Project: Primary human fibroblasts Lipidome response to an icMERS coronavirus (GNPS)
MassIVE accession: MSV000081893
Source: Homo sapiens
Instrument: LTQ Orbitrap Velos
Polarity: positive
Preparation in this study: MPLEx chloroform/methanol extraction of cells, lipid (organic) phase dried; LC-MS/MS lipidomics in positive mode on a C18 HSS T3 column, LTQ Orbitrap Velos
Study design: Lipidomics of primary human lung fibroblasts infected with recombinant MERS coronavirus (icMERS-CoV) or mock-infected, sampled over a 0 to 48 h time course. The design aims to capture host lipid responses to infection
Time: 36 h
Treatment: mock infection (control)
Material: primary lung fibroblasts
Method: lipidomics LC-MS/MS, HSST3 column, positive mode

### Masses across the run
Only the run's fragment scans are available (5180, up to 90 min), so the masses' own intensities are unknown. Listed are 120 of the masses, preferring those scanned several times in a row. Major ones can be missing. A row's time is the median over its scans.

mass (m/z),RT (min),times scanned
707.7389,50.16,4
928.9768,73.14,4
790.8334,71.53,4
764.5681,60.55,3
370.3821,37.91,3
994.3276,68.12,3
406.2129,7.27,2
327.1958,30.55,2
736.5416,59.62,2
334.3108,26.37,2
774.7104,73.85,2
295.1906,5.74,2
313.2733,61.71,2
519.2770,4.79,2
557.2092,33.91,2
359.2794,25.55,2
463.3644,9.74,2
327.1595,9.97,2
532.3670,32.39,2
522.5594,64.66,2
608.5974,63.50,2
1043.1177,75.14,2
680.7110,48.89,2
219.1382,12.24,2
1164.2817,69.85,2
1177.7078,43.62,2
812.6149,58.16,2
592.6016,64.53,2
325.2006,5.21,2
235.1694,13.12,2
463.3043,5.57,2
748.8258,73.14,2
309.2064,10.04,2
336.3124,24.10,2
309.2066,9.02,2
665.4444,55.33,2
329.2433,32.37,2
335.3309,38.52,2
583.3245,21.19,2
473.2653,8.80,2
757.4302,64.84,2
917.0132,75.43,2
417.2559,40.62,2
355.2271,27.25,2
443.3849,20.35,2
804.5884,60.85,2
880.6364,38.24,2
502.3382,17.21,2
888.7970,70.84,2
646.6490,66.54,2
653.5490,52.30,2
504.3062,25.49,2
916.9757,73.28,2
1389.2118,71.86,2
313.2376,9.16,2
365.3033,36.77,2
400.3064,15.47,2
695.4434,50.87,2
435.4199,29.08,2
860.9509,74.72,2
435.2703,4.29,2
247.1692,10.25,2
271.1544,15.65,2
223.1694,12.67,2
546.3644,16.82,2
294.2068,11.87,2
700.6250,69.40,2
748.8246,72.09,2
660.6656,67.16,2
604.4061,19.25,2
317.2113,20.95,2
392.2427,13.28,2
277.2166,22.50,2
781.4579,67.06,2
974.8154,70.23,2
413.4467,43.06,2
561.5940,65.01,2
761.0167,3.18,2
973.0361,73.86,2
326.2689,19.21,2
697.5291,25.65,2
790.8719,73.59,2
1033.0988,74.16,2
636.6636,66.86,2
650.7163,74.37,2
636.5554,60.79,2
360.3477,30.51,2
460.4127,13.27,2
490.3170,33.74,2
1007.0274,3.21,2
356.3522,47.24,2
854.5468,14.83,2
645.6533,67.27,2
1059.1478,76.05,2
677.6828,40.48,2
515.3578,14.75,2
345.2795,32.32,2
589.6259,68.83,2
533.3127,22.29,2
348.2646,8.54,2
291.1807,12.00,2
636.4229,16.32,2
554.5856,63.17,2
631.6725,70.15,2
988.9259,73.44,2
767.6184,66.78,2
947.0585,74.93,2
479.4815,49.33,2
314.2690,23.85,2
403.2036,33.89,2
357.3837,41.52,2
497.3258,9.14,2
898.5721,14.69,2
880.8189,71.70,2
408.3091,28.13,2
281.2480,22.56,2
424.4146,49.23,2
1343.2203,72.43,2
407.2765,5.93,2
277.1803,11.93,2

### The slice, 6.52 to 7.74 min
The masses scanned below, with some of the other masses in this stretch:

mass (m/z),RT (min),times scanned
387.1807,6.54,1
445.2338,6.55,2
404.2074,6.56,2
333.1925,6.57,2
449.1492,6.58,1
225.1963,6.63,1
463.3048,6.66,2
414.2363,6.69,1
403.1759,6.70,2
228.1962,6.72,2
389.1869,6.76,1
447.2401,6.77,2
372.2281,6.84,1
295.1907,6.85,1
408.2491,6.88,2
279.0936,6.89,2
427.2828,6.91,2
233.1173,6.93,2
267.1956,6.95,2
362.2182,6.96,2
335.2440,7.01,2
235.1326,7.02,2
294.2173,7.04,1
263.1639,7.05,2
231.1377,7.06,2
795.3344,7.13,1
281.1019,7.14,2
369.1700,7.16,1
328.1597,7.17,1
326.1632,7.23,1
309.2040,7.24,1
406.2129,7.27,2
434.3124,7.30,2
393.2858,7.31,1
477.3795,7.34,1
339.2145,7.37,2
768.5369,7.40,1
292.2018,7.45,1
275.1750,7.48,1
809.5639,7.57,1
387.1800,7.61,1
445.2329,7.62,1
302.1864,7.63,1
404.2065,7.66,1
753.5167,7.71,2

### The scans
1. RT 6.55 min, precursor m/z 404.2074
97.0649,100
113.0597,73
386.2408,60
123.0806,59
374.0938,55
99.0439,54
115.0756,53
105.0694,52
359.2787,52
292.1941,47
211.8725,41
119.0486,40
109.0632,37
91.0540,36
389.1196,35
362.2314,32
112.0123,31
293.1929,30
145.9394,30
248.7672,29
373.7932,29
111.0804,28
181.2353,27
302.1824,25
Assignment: Tentative composition C22H30NO6+. A better scan would help confirm this.

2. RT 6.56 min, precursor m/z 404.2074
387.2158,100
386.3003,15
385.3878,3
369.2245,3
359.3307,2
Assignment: Tentative composition C22H30NO6+. A better scan would help confirm this. Some main peaks are unassigned, so the spectrum may be mixed.

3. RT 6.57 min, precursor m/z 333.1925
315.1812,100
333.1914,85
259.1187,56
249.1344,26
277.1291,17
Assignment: Ion C17H25N4O3+, likely [M+H]+ of C17H24N4O3; structure open. Estimated probability 0.99.
Peak formulas, by exact mass:
- 249.1344 C12H17N4O2+ loss of C5H8O
- 259.1187 C13H15N4O2+ loss of C4H10O
- 277.1291 C13H17N4O3+ loss of C4H8
- 315.1812 C17H23N4O2+ loss of H2O
- 333.1914 precursor
Possible structures for C17H24N4O3 [M+H]+ (probability):
- CN(C)c1cc2c(cc1NC(=O)C(C)(C)C)n(C)c(=O)c(=O)n2C 13%
- CC(C)c1cnc2c(c1NC(=O)C(C)(C)C)c(=O)n(C)c(=O)n2C 7%
- CCCc1cnc2c(c1NC(=O)C(C)(C)C)c(=O)n(C)c(=O)n2C 5%
- other 75%

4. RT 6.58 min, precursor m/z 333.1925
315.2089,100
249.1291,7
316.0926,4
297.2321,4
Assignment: The ion is C17H25N4O3+. A better scan would help confirm this. Some main peaks are unassigned, so the spectrum may be mixed.

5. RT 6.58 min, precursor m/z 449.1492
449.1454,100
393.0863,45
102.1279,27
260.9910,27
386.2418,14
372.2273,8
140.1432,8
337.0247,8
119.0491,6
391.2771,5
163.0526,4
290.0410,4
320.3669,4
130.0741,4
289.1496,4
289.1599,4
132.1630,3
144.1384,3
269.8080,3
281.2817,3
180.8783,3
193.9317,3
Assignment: Neutral losses: C4H8 to 393.0863. Small ions: 140.1432 C9H18N+, 102.1279 C6H16N+. Formula candidates: C20H25N4O6S+ 0.09. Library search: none.

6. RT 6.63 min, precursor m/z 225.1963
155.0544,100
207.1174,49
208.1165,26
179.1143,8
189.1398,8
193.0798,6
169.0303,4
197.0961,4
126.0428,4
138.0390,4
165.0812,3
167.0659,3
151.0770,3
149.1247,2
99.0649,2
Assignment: Tentative composition C13H25N2O+. A better scan would help confirm this. Some main peaks are unassigned, so the spectrum may be mixed.

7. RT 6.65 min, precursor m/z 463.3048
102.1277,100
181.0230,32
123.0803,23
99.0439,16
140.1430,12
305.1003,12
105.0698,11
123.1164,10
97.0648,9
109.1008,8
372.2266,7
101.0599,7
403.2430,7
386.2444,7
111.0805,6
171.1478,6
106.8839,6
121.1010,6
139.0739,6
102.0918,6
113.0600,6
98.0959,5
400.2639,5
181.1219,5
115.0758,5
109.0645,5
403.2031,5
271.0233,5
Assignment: Small ions: 140.1430 C9H18N+, 123.1164 C9H15+, 121.1010 C9H13+, 109.1008 C8H13+, 105.0698 C8H9+, 102.1277 C6H16N+, 102.0918 C5H12NO+, 98.0959 C6H12N+. Formula: undetermined. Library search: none.

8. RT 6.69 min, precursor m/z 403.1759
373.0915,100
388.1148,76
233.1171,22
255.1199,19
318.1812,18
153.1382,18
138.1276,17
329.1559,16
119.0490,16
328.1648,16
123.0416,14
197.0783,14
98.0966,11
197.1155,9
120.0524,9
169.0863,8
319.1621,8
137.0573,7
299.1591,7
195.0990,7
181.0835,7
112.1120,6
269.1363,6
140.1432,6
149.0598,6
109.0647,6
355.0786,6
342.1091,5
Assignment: Small ions: 153.1382 C9H17N2+, 140.1432 C9H18N+, 138.1276 C9H16N+, 112.1120 C7H14N+, 98.0966 C6H12N+. Formula: undetermined. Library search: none.

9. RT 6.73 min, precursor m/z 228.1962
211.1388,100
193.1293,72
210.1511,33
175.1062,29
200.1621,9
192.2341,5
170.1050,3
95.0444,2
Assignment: The ion is C13H26NO2+. A better scan would help confirm this. Some main peaks are unassigned, so the spectrum may be mixed.

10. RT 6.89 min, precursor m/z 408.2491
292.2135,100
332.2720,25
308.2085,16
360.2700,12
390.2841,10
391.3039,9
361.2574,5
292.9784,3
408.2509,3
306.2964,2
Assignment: Formula candidates: C19H39NO6P+ 0.15. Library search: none.

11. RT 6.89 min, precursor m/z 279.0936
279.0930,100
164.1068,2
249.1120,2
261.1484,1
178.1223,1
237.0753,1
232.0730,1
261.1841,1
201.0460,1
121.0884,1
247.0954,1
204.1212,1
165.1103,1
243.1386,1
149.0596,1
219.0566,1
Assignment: Reads as calcium adduct ion (CaC10H22NO3Cl+). Estimated probability 0.51.

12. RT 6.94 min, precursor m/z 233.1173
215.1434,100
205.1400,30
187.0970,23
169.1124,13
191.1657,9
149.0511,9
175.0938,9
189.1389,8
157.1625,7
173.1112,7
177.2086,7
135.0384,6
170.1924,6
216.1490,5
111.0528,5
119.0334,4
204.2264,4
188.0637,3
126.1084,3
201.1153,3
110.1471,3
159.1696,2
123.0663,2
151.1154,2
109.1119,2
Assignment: The ion is C14H17O3+. A better scan would help confirm this. Some main peaks are unassigned, so the spectrum may be mixed.

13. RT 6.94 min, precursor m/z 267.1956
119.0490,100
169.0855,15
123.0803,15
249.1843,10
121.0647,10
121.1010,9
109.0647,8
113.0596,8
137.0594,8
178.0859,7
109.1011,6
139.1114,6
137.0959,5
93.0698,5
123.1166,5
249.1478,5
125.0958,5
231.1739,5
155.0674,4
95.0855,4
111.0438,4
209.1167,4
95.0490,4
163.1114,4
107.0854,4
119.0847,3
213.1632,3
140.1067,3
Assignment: The ion is C16H27O3+. Estimated probability 0.99.
Peak formulas, by exact mass:
- 93.0698 C7H9+
- 95.0855 C7H11+
- 109.0647 C7H9O+
- 109.1011 C8H13+
- 111.0438 C6H7O2+
- 113.0596 C6H9O2+
- 119.0490 C8H7O+
- 121.0647 C8H9O+
- 121.1010 C9H13+
- 123.0803 C8H11O+
- 123.1166 C9H15+
- 125.0958 C8H13O+
- 137.0594 C8H9O2+
- 137.0959 C9H13O+
- 139.1114 C9H15O+
- 169.0855 C9H13O3+ loss of C7H14
- 231.1739 C16H23O+ loss of 2 H2O
- 249.1843 C16H25O2+ loss of H2O

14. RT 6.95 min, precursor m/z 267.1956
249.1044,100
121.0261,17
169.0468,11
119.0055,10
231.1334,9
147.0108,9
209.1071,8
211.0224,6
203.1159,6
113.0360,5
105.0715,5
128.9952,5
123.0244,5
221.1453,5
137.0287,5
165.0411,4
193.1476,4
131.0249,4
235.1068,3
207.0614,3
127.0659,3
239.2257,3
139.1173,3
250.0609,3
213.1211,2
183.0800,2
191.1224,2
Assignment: The ion is C16H27O3+. A better scan would help confirm this. Some main peaks are unassigned, so the spectrum may be mixed.

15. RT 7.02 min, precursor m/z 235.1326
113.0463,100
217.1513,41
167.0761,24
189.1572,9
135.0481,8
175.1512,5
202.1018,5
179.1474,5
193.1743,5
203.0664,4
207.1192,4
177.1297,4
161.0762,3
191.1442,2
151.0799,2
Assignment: The ion is C14H19O3+. A better scan would help confirm this. Some main peaks are unassigned, so the spectrum may be mixed.

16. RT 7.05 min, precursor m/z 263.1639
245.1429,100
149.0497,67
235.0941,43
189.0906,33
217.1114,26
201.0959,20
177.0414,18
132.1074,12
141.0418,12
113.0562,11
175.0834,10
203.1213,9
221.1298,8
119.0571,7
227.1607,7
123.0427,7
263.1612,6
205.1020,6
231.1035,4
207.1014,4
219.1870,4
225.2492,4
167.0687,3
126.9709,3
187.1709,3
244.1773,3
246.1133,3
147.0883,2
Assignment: The ion is C16H23O3+. A better scan would help confirm this. Some main peaks are unassigned, so the spectrum may be mixed.

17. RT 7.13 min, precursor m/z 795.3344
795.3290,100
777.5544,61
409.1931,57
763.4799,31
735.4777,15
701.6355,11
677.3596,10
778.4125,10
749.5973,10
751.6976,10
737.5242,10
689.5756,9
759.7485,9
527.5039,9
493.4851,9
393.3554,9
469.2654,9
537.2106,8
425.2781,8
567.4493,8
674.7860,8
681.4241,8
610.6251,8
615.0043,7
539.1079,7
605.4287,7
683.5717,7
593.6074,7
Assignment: Tentative composition C44H52NaO12+. This ion alone may not settle the call.

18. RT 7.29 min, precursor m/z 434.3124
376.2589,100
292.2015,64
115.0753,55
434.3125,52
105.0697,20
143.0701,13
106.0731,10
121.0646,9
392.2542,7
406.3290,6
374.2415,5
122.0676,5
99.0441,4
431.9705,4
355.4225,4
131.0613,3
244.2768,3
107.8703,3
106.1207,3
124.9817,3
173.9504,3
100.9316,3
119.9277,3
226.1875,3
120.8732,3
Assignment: Small ions: 105.0697 C8H9+. Formula: undetermined. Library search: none.

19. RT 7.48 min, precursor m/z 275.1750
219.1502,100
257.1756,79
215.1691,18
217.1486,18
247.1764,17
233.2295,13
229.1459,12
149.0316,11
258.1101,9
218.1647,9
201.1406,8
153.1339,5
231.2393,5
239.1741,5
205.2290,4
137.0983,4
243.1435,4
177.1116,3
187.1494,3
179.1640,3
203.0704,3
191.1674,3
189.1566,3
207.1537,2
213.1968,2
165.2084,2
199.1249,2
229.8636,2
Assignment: Tentative composition C16H23N2O2+.

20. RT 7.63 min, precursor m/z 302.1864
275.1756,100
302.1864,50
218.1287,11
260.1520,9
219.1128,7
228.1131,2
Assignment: Ion C17H24N3O2+, likely [M+H]+ of C17H23N3O2; structure open. Estimated probability 0.95.
Peak formulas, by exact mass:
- 218.1287 C12H16N3O+ loss of C5H8O
- 219.1128 C12H15N2O2+ loss of C5H9N
- 275.1756 C16H23N2O2+ loss of HCN
- 302.1864 precursor

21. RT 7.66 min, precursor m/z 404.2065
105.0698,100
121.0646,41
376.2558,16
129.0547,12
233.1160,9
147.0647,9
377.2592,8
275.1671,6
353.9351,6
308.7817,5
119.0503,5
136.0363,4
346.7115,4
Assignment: Ion C22H30NO6+, likely [M+NH4]+ of C22H26O6; structure open. Estimated probability 0.93.
Peak formulas, by exact mass:
- 105.0698 C8H9+
- 119.0503 C8H7O+
- 121.0646 C8H9O+
- 129.0547 C6H9O3+
- 147.0647 C6H11O4+
- 233.1160 C14H17O3+
Possible structures for C22H26O6 [M+NH4]+ (probability):
- Cc1ccc(C2OC3COC(c4ccc(C)cc4)OC3C(C(O)CO)O2)cc1 47%
- Cc1ccc(C2OCC(C(O)C(O)C3COC(c4ccc(C)cc4)O3)O2)cc1 9%
- Cc1ccccc1C1OC2COC(c3ccccc3C)OC2C(C(O)CO)O1 4%
- Cc1ccc(C2OCC(C3OC(c4ccc(C)cc4)OC3C(O)CO)O2)cc1 3%
- other 37%

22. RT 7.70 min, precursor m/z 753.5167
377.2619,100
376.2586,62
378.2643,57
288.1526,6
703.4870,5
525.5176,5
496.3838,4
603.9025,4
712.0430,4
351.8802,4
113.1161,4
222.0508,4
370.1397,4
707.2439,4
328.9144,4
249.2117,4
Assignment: The ion at 377.2619 would be the monomer if this is a proton-bound dimer. Formula candidates: C41H74N2O8P+ 0.10. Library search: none.

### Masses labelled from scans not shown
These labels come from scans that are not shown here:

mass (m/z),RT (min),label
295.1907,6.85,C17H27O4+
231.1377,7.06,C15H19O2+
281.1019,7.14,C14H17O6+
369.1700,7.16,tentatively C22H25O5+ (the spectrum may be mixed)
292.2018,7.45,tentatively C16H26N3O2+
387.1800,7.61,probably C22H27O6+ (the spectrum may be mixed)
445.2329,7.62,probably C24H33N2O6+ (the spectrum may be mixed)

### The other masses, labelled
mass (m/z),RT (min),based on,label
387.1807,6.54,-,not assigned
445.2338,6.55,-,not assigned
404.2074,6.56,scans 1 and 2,tentatively C22H30NO6+
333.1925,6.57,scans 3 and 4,probably C17H24N4O3 [M+H]+
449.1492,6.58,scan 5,not assigned
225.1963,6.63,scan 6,tentatively C13H25N2O+ (the spectrum may be mixed)
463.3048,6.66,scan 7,not assigned
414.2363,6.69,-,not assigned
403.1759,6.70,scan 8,not assigned
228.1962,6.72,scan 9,probably C13H26NO2+ (the spectrum may be mixed)
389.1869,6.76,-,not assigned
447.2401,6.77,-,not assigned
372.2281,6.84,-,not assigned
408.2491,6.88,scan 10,not assigned
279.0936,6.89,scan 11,probably a calcium adduct ion
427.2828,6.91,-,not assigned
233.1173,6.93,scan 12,probably C14H17O3+ (the spectrum may be mixed)
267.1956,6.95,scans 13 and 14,C16H27O3+
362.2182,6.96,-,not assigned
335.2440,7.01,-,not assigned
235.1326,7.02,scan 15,probably C14H19O3+ (the spectrum may be mixed)
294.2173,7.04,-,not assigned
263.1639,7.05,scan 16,probably C16H23O3+ (the spectrum may be mixed)
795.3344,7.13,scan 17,tentatively C44H52NaO12+
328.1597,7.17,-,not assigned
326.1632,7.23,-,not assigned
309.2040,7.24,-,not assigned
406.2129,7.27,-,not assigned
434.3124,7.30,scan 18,not assigned
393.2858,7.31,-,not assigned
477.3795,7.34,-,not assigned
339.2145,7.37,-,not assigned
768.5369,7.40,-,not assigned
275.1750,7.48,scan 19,tentatively C16H23N2O2+
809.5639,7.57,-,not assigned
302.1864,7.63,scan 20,probably C17H23N3O2 [M+H]+
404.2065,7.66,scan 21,probably C22H26O6 [M+NH4]+
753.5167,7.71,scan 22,not assigned